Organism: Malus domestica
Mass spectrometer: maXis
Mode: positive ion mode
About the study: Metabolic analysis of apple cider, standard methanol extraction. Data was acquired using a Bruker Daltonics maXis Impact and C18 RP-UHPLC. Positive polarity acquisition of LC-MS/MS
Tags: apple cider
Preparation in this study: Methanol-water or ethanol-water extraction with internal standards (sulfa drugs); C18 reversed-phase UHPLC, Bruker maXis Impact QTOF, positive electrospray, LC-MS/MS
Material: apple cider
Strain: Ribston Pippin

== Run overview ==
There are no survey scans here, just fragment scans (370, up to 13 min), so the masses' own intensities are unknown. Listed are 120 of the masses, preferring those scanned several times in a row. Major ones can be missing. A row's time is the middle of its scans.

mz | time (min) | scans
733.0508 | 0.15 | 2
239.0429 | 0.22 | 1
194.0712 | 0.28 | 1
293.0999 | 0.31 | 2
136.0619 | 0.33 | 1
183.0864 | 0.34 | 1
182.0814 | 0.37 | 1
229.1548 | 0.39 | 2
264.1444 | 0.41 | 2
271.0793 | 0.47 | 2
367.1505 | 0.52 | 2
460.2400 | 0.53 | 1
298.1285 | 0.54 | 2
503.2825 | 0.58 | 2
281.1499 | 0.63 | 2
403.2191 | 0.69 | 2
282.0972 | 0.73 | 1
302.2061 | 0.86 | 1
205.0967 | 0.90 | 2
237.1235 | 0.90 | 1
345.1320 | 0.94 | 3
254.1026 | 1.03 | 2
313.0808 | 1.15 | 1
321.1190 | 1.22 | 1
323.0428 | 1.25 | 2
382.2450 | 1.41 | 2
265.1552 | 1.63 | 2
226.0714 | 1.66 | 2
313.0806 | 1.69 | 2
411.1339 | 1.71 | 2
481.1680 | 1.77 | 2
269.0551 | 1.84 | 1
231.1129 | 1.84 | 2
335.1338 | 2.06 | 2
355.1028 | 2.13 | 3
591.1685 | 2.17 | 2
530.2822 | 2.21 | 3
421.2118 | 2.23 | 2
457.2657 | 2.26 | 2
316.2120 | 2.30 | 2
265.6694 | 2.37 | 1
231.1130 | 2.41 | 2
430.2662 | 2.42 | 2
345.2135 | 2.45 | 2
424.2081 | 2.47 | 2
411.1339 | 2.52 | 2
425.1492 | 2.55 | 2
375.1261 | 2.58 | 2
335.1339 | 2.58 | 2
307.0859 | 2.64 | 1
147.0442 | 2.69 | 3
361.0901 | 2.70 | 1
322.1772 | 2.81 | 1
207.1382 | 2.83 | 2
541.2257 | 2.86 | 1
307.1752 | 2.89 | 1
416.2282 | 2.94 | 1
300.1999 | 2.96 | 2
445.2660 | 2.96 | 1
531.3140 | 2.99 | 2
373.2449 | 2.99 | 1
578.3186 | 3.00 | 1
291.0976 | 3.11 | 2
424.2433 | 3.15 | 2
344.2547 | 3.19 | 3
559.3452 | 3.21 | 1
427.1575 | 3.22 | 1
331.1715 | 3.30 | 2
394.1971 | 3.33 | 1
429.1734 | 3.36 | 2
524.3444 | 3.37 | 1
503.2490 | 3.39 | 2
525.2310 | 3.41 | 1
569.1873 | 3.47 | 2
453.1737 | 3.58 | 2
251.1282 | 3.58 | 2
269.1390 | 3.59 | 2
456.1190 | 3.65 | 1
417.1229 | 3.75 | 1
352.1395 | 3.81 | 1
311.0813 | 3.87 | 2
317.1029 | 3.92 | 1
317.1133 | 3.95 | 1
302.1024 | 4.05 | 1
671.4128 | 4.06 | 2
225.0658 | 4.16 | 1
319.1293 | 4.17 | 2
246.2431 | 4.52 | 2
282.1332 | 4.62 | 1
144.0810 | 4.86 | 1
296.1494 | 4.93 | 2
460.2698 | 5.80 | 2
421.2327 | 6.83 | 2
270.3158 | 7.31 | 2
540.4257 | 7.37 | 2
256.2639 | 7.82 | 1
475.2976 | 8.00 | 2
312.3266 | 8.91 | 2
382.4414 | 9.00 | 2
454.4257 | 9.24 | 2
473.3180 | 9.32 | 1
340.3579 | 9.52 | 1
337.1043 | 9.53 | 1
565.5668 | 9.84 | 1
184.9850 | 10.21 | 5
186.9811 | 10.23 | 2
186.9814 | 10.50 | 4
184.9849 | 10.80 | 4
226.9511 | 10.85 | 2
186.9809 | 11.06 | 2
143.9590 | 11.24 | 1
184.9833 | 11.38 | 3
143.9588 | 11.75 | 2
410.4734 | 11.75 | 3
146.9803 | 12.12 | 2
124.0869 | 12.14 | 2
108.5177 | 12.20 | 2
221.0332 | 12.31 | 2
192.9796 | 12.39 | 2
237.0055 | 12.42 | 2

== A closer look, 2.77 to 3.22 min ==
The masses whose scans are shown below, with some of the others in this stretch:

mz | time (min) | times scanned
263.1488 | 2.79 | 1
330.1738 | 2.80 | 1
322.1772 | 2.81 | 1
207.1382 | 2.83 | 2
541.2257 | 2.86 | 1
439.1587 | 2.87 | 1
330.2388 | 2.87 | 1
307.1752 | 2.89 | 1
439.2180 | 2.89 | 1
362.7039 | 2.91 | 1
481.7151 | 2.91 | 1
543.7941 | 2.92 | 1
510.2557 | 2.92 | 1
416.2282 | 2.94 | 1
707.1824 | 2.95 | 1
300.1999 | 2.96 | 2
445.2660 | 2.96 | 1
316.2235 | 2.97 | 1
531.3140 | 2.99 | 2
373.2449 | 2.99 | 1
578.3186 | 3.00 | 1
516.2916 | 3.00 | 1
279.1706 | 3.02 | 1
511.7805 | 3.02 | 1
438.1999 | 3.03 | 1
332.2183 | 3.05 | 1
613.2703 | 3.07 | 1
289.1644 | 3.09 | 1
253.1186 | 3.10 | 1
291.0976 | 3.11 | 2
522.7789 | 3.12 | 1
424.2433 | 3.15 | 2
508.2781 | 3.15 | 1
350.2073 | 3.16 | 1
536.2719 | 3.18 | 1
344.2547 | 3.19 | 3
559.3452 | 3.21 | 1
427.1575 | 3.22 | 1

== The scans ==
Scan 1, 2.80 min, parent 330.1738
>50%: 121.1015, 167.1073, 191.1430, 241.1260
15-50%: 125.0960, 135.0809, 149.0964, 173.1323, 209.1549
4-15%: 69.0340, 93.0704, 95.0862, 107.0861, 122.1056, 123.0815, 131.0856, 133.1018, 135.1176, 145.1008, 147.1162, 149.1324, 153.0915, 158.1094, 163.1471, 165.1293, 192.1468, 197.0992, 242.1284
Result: Composition C16H28NO4S+; not identified further. Confidence 1.00.
Fragment ions: 69.0340 = C4H5O+; 93.0704 = C7H9+; 95.0862 = C7H11+; 107.0861 = C8H11+; 121.1015 = C9H13+; 123.0815 = C8H11O+; 125.0960 = C8H13O+; 131.0856 = C10H11+; 133.1018 = C10H13+; 135.0809 = C9H11O+; 135.1176 = C10H15+; 145.1008 = C11H13+; 147.1162 = C11H15+; 149.0964 = C10H13O+; 149.1324 = C11H17+; 153.0915 = C9H13O2+; 167.1073 = C10H15O2+; 173.1323 = C13H17+; 191.1430 = C13H19O+; 197.0992 = C11H17OS+; 241.1260 = C13H21O2S+ loss of C3H7NO2

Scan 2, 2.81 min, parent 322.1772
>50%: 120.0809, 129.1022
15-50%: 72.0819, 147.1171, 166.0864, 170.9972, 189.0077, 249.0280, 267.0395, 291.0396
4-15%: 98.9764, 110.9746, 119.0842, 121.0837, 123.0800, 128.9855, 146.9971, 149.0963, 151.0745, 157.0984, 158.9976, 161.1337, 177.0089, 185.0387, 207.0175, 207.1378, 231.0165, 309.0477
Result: Likely formula C16H23N3O4 ([M+H]+, ion C16H24N3O4+). Confidence 0.97.
Fragment ions: 120.0809 = C8H10N+; 123.0800 = C8H11O+; 129.1022 = C6H13N2O+; 147.1171 = C11H15+; 149.0963 = C10H13O+; 151.0745 = C7H9N3O+•; 166.0864 = C9H12NO2+; 207.1378 = C13H19O2+

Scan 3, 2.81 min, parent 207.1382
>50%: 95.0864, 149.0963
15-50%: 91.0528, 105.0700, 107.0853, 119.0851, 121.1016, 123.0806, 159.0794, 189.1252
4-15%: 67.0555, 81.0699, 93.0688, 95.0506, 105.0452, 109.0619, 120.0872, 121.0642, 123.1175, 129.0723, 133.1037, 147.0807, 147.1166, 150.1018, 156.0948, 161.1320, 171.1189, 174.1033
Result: Likely formula C13H18O2 ([M+H]+, ion C13H19O2+). Confidence 0.82.
Fragment ions: 81.0699 = C6H9+; 95.0864 = C7H11+; 105.0700 = C8H9+; 107.0853 = C8H11+; 119.0851 = C9H11+ loss of C4H8O2; 121.0642 = C8H9O+ loss of C5H10O; 121.1016 = C9H13+ loss of C4H6O2; 123.0806 = C8H11O+ loss of C5H8O; 123.1175 = C9H15+ loss of C4H4O2; 147.0807 = C10H11O+ loss of C3H8O; 147.1166 = C11H15+ loss of C2H4O2; 149.0963 = C10H13O+ loss of C3H6O; 161.1320 = C12H17+ loss of CH2O2
Candidates for C13H18O2 [M+H]+, with the chance of each: 4-Oxo-b-ionone, CC(=O)C=CC1=C(C)C(=O)CCC1(C)C (6%); 3,5,5-trimethyl-4-[(E)-3-oxobut-1-enyl]cyclohex-3-en-1-one, CC(=O)C=CC1=C(C)CC(=O)CC1(C)C (4%); none of these (90%)

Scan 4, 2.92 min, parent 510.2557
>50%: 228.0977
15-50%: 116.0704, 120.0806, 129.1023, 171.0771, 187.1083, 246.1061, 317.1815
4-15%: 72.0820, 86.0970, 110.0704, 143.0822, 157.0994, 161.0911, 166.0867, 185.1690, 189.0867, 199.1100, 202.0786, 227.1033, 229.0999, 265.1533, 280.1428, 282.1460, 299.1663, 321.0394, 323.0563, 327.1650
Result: Likely formula C23H35N5O8 ([M+H]+, ion C23H36N5O8+). Confidence 0.91. Likely class: Polypeptides.
Fragment ions: 86.0970 = C5H12N+; 116.0704 = C5H10NO2+; 120.0806 = C8H10N+; 129.1023 = C6H13N2O+; 143.0822 = C6H11N2O2+; 166.0867 = C9H12NO2+; 171.0771 = C7H11N2O3+; 187.1083 = C8H15N2O3+; 189.0867 = C7H13N2O4+; 227.1033 = C10H15N2O4+; 228.0977 = C9H14N3O4+; 282.1460 = C13H20N3O4+; 317.1815 = C13H25N4O5+
Candidates for C23H35N5O8 [M+H]+, with the chance of each: CC(C)C(NC(=O)CNC(=O)C(NC(=O)C(N)CO)C(C)O)C(=O)NC(Cc1ccccc1)C(=O)O (in silico) (15%); none of these (85%)

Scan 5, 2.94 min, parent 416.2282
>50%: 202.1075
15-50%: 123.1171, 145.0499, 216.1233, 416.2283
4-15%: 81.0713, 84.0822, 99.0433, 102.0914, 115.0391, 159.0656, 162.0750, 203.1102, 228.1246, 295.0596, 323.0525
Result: Likely formula C20H33NO8 ([M+H]+, ion C20H34NO8+). Confidence 0.92.
Fragment ions: 99.0433 = C5H7O2+; 102.0914 = C5H12NO+; 115.0391 = C5H7O3+; 123.1171 = C9H15+; 145.0499 = C6H9O4+; 159.0656 = C7H11O4+; 202.1075 = C9H16NO4+; 216.1233 = C10H18NO4+; 416.2283 = C20H34NO8+ precursor
Candidates for C20H33NO8 [M+H]+, with the chance of each: COC(=O)CCC(=O)OC1CC(C)(C)N(CCOC(=O)CCC(=O)O)C(C)(C)C1 (in silico) (21%); none of these (79%)

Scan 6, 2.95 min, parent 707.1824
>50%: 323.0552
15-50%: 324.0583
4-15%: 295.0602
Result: Best ion formula, uncertain: C32H35O18+. Confidence 0.80.
Fragment ions: 295.0602 = C17H11O5+; 323.0552 = C18H11O6+

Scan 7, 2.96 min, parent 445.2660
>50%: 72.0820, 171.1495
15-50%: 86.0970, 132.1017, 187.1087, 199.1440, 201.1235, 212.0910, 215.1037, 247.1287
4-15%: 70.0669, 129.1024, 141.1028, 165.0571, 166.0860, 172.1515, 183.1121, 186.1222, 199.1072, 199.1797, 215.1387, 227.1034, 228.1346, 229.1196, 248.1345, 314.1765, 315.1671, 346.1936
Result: Likely formula C20H36N4O7 ([M+H]+, ion C20H37N4O7+). Confidence 0.98.
Fragment ions: 86.0970 = C5H12N+; 129.1024 = C6H13N2O+; 132.1017 = C6H14NO2+; 141.1028 = C7H13N2O+; 166.0860 = C9H12NO2+; 171.1495 = C9H19N2O+; 183.1121 = C9H15N2O2+; 187.1087 = C8H15N2O3+; 199.1072 = C9H15N2O3+; 199.1440 = C10H19N2O2+; 201.1235 = C9H17N2O3+; 215.1037 = C9H15N2O4+; 215.1387 = C10H19N2O3+; 227.1034 = C10H15N2O4+; 228.1346 = C10H18N3O3+; 247.1287 = C10H19N2O5+; 314.1765 = C19H24NO3+; 315.1671 = C13H23N4O5+
Candidates for C20H36N4O7 [M+H]+, with the chance of each: CC(C)CC(NC(=O)C(CC(=O)O)NC(=O)C(NC(=O)C(N)C(C)C)C(C)C)C(=O)O (in silico) (16%); CCC(C)C(NC(=O)C(CC(=O)O)NC(=O)C(NC(=O)C(N)C(C)C)C(C)C)C(=O)O (in silico) (5%); none of these (79%)

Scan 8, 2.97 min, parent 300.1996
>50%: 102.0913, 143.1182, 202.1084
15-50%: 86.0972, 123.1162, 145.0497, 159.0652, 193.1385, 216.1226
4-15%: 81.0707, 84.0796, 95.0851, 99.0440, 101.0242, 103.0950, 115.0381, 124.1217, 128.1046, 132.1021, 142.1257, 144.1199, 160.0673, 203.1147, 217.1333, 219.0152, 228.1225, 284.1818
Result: Fragments with one fitting formula: 143.1182 C7H15N2O+, 132.1021 C6H14NO2+, 102.0913 C5H12NO+, 99.0440 C5H7O2+, 95.0851 C7H11+. No formula scored well. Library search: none.

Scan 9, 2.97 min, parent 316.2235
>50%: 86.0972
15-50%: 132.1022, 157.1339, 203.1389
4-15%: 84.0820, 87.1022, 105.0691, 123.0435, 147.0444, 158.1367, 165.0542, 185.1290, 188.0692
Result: Likely formula C15H29N3O4 ([M+H]+, ion C15H30N3O4+). Confidence 0.94.
Fragment ions: 86.0972 = C5H12N+; 105.0691 = C8H9+; 123.0435 = C7H7O2+; 132.1022 = C6H14NO2+; 147.0444 = C9H7O2+; 157.1339 = C8H17N2O+; 165.0542 = C9H9O3+; 185.1290 = C9H17N2O2+; 203.1389 = C9H19N2O3+
Candidates for C15H29N3O4 [M+H]+, with the chance of each: Ala-Ile-Ile, CCC(C)C(NC(=O)C(NC(=O)C(C)N)C(C)CC)C(=O)O (8%); Ala-Ile-Leu, CCC(C)C(NC(=O)C(C)N)C(=O)NC(CC(C)C)C(=O)O (6%); Ala-Leu-Ile, CCC(C)C(NC(=O)C(CC(C)C)NC(=O)C(C)N)C(=O)O (5%); Ala-Leu-Leu, CC(C)CC(NC(=O)C(CC(C)C)NC(=O)C(C)N)C(=O)O (3%); none of these (78%)

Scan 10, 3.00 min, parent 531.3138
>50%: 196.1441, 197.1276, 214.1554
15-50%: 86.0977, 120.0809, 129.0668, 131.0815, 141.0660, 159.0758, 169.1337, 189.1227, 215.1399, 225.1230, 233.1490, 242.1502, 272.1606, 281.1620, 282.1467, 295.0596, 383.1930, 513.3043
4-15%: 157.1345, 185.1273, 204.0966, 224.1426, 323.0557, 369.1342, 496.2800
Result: Likely formula C23H42N6O8 ([M+H]+, ion C23H43N6O8+). Confidence 0.95.
Fragment ions: 120.0809 = C8H10N+; 129.0668 = C5H9N2O2+; 131.0815 = C5H11N2O2+; 141.0660 = C6H9N2O2+; 157.1345 = C8H17N2O+; 159.0758 = C6H11N2O3+; 169.1337 = C9H17N2O+; 189.1227 = C8H17N2O3+; 196.1441 = C10H18N3O+; 197.1276 = C8H15N5O+•; 214.1554 = C10H20N3O2+; 215.1399 = C10H19N2O3+; 225.1230 = C11H17N2O3+; 233.1490 = C10H21N2O4+; 242.1502 = C11H20N3O3+; 272.1606 = C12H22N3O4+; 281.1620 = C13H21N4O3+; 282.1467 = C15H22O5+•; 383.1930 = C17H27N4O6+; 513.3043 = C23H41N6O7+ loss of H2O

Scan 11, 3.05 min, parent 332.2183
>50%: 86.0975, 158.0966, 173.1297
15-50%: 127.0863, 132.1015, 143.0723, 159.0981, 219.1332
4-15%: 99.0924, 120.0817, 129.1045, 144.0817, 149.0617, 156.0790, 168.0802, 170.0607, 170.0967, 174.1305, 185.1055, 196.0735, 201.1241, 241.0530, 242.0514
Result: Composition C15H30N3O5+; not identified further. Confidence 0.99.
Fragment ions: 99.0924 = C5H11N2+; 120.0817 = C8H10N+; 127.0863 = C6H11N2O+; 132.1015 = C6H14NO2+; 143.0723 = C10H9N+•; 144.0817 = C10H10N+; 158.0966 = C11H12N+; 168.0802 = C12H10N+; 170.0607 = C11H8NO+; 170.0967 = C12H12N+; 201.1241 = C9H17N2O3+

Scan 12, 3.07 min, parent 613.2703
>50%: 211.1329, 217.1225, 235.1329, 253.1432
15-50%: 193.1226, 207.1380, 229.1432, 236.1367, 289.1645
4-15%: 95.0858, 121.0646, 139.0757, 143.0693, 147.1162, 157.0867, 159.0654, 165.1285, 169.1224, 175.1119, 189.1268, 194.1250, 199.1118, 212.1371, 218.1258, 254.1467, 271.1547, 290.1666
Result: Composition C26H45O16+; not identified further. Confidence 0.97. Likely class: Fatty Acyls.
Fragment ions: 95.0858 = C7H11+; 121.0646 = C8H9O+; 139.0757 = C8H11O2+; 147.1162 = C11H15+; 157.0867 = C8H13O3+; 159.0654 = C7H11O4+; 165.1285 = C11H17O+; 169.1224 = C10H17O2+; 175.1119 = C12H15O+; 189.1268 = C13H17O+; 193.1226 = C12H17O2+; 199.1118 = C14H15O+; 207.1380 = C13H19O2+; 211.1329 = C12H19O3+; 217.1225 = C14H17O2+; 229.1432 = C12H21O4+; 235.1329 = C14H19O3+; 253.1432 = C14H21O4+; 271.1547 = C14H23O5+; 289.1645 = C14H25O6+

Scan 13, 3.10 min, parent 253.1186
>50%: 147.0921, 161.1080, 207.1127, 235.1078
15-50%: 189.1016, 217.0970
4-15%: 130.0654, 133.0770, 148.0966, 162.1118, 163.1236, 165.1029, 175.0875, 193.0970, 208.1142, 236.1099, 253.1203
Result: Likely formula C12H16N2O4 ([M+H]+, ion C12H17N2O4+). Confidence 1.00. Likely class: Diazines.
Fragment ions: 130.0654 = C9H8N+; 133.0770 = C8H9N2+; 147.0921 = C9H11N2+; 161.1080 = C10H13N2+ loss of C2H4O4; 163.1236 = C10H15N2+ loss of C2H2O4; 165.1029 = C9H13N2O+ loss of C3H4O3; 175.0875 = C10H11N2O+ loss of C2H6O3; 189.1016 = C11H13N2O+ loss of CH2O2 + H2O; 193.0970 = C10H13N2O2+ loss of C2H4O2; 207.1127 = C11H15N2O2+ loss of CH2O2; 217.0970 = C12H13N2O2+ loss of 2 H2O; 235.1078 = C12H15N2O3+ loss of H2O; 253.1203 = C12H17N2O4+ precursor
Candidates for C12H16N2O4 [M+H]+, with the chance of each: 3-ethyl-2,5-pyrazinedipropanoic acid, CCc1nc(CCC(=O)O)cnc1CCC(=O)O (43%); Cc1nc(CCC(=O)O)c(C)nc1CCC(=O)O (11%); O=C(O)CCCc1cnc(CCCC(=O)O)cn1 (in silico) (3%); none of these (43%)

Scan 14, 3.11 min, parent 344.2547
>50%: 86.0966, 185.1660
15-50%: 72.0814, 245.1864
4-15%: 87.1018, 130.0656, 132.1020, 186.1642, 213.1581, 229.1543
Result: Likely formula C17H33N3O4 ([M+H]+, ion C17H34N3O4+). Confidence 0.98. Likely class: Polypeptides.
Fragment ions: 72.0814 = C4H10N+; 86.0966 = C5H12N+; 130.0656 = C9H8N+; 132.1020 = C6H14NO2+; 185.1660 = C10H21N2O+; 229.1543 = C11H21N2O3+; 245.1864 = C12H25N2O3+ loss of C5H9NO
Candidates for C17H33N3O4 [M+H]+, with the chance of each: Val-Ile-Ile, CCC(C)C(NC(=O)C(NC(=O)C(N)C(C)C)C(C)CC)C(=O)O (6%); Val-Ile-Leu, CCC(C)C(NC(=O)C(N)C(C)C)C(=O)NC(CC(C)C)C(=O)O (4%); Val-Leu-Ile, CCC(C)C(NC(=O)C(CC(C)C)NC(=O)C(N)C(C)C)C(=O)O (3%); none of these (87%)

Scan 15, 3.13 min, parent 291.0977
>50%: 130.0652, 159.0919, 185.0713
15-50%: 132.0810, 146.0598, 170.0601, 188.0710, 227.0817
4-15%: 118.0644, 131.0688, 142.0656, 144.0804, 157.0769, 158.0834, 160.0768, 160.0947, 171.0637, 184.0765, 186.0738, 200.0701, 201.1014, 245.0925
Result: Tentatively Malonyltryptophan, O=C(O)CC(=O)NC(Cc1c[nH]c2ccccc12)C(=O)O (C14H14N2O5, [M+H]+). Confidence 0.67. Likely class: Carboxylic acids and derivatives.
Fragment ions: 118.0644 = C8H8N+; 130.0652 = C9H8N+; 132.0810 = C9H10N+; 142.0656 = C10H8N+; 144.0804 = C10H10N+; 146.0598 = C9H8NO+; 157.0769 = C10H9N2+; 159.0919 = C10H11N2+; 160.0768 = C10H10NO+; 170.0601 = C11H8NO+; 184.0765 = C12H10NO+; 185.0713 = C11H9N2O+; 188.0710 = C11H10NO2+; 200.0701 = C12H10NO2+ loss of C2H5NO3; 227.0817 = C13H11N2O2+ loss of CH2O2 + H2O; 245.0925 = C13H13N2O3+ loss of CH2O2
Candidates for C14H14N2O5 [M+H]+, with the chance of each: Malonyltryptophan, O=C(O)CC(=O)NC(Cc1c[nH]c2ccccc12)C(=O)O (67%); none of these (33%)

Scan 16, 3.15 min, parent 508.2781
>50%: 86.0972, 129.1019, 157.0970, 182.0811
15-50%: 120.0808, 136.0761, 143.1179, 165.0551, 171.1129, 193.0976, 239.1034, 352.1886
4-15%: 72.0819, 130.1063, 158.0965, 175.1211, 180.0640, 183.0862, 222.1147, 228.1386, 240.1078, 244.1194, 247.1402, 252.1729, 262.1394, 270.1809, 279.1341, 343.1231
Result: Likely formula C24H37N5O7 ([M+H]+, ion C24H38N5O7+). Confidence 0.97. Likely class: Polypeptides.
Fragment ions: 86.0972 = C5H12N+; 120.0808 = C8H10N+; 129.1019 = C6H13N2O+; 136.0761 = C8H10NO+; 143.1179 = C7H15N2O+; 157.0970 = C7H13N2O2+; 158.0965 = C11H12N+; 165.0551 = C9H9O3+; 171.1129 = C8H15N2O2+; 182.0811 = C9H12NO3+; 193.0976 = C10H13N2O2+; 222.1147 = C15H14N2+•; 228.1386 = C15H18NO+; 239.1034 = C11H15N2O4+; 244.1194 = C12H14N5O+; 247.1402 = C9H19N4O4+; 262.1394 = C10H20N3O5+; 270.1809 = C13H24N3O3+; 279.1341 = C14H19N2O4+; 352.1886 = C19H28O6+•

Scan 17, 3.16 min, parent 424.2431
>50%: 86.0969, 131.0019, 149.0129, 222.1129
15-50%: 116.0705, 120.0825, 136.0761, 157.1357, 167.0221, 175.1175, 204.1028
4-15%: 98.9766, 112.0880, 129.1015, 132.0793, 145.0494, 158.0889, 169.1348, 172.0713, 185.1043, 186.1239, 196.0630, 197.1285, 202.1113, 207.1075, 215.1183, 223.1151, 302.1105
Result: Fragments with one fitting formula: 172.0713 C6H10N3O3+, 136.0761 C8H10NO+, 116.0705 C5H10NO2+, 86.0969 C5H12N+. No formula scored well. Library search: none.

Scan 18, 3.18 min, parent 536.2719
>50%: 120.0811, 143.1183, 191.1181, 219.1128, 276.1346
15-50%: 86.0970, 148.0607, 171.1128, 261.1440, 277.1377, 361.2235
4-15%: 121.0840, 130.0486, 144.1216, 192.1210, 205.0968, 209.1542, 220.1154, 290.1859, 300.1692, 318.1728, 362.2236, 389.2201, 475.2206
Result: Likely formula C25H37N5O8 ([M+H]+, ion C25H38N5O8+). Confidence 1.00. Likely class: Polypeptides.
Fragment ions: 86.0970 = C5H12N+; 120.0811 = C8H10N+; 143.1183 = C7H15N2O+; 148.0607 = C5H10NO4+; 171.1128 = C8H15N2O2+; 191.1181 = C11H15N2O+; 205.0968 = C11H13N2O2+; 209.1542 = C13H21O2+; 219.1128 = C12H15N2O2+; 261.1440 = C11H21N2O5+; 276.1346 = C14H18N3O3+; 290.1859 = C16H24N3O2+; 362.2236 = C23H28N3O+
Candidates for C25H37N5O8 [M+H]+, with the chance of each: CC(C)CC(NC(=O)CNC(=O)C(Cc1ccccc1)NC(=O)C(C)N)C(=O)NC(CCC(=O)O)C(=O)O (in silico) (6%); CCC(C)C(NC(=O)CNC(=O)C(Cc1ccccc1)NC(=O)C(C)N)C(=O)NC(CCC(=O)O)C(=O)O (in silico) (5%); none of these (89%)

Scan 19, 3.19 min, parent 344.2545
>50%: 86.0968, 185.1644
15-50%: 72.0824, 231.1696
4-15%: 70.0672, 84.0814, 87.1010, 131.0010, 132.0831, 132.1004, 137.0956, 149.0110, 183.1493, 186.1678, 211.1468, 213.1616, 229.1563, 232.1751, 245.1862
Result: Likely formula C17H33N3O4 ([M+H]+, ion C17H34N3O4+). Confidence 0.96.
Fragment ions: 84.0814 = C5H10N+; 86.0968 = C5H12N+; 137.0956 = C9H13O+; 183.1493 = C10H19N2O+; 185.1644 = C10H21N2O+; 231.1696 = C11H23N2O3+; 245.1862 = C12H25N2O3+ loss of C5H9NO
Candidates for C17H33N3O4 [M+H]+, with the chance of each: Val-Ile-Ile, CCC(C)C(NC(=O)C(NC(=O)C(N)C(C)C)C(C)CC)C(=O)O (6%); Val-Ile-Leu, CCC(C)C(NC(=O)C(N)C(C)C)C(=O)NC(CC(C)C)C(=O)O (4%); Val-Leu-Ile, CCC(C)C(NC(=O)C(CC(C)C)NC(=O)C(N)C(C)C)C(=O)O (3%); none of these (87%)

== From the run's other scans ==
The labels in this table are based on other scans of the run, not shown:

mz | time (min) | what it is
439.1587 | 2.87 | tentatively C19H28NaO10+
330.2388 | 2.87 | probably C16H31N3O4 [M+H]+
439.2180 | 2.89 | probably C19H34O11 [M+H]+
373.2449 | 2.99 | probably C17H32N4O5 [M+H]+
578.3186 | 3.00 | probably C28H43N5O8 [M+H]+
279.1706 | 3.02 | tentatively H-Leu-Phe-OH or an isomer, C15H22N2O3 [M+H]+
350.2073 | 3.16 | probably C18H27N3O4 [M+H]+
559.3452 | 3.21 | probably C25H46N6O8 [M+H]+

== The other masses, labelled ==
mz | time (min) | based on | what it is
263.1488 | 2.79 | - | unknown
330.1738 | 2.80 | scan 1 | C16H28NO4S+
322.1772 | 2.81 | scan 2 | probably C16H23N3O4 [M+H]+
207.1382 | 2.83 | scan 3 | probably C13H18O2 [M+H]+
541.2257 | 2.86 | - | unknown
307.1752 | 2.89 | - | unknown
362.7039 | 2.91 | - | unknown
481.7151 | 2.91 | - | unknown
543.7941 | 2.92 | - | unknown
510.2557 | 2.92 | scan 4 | probably C23H35N5O8 [M+H]+
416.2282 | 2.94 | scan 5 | probably C20H33NO8 [M+H]+
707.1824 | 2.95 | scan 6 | tentatively C32H35O18+
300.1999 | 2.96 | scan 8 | unknown
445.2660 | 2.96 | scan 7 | probably C20H36N4O7 [M+H]+
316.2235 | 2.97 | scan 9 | probably C15H29N3O4 [M+H]+
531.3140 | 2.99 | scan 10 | probably C23H42N6O8 [M+H]+
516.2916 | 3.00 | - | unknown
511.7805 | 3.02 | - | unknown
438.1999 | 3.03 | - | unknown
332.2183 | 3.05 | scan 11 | C15H30N3O5+
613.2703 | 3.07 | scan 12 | C26H45O16+
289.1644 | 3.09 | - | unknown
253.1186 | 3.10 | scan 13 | probably C12H16N2O4 [M+H]+
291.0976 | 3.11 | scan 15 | tentatively Malonyltryptophan, C14H14N2O5 [M+H]+
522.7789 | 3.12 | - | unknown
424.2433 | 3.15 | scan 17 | unknown
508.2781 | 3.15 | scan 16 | probably C24H37N5O7 [M+H]+
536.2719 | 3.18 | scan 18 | probably C25H37N5O8 [M+H]+
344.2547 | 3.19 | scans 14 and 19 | probably C17H33N3O4 [M+H]+
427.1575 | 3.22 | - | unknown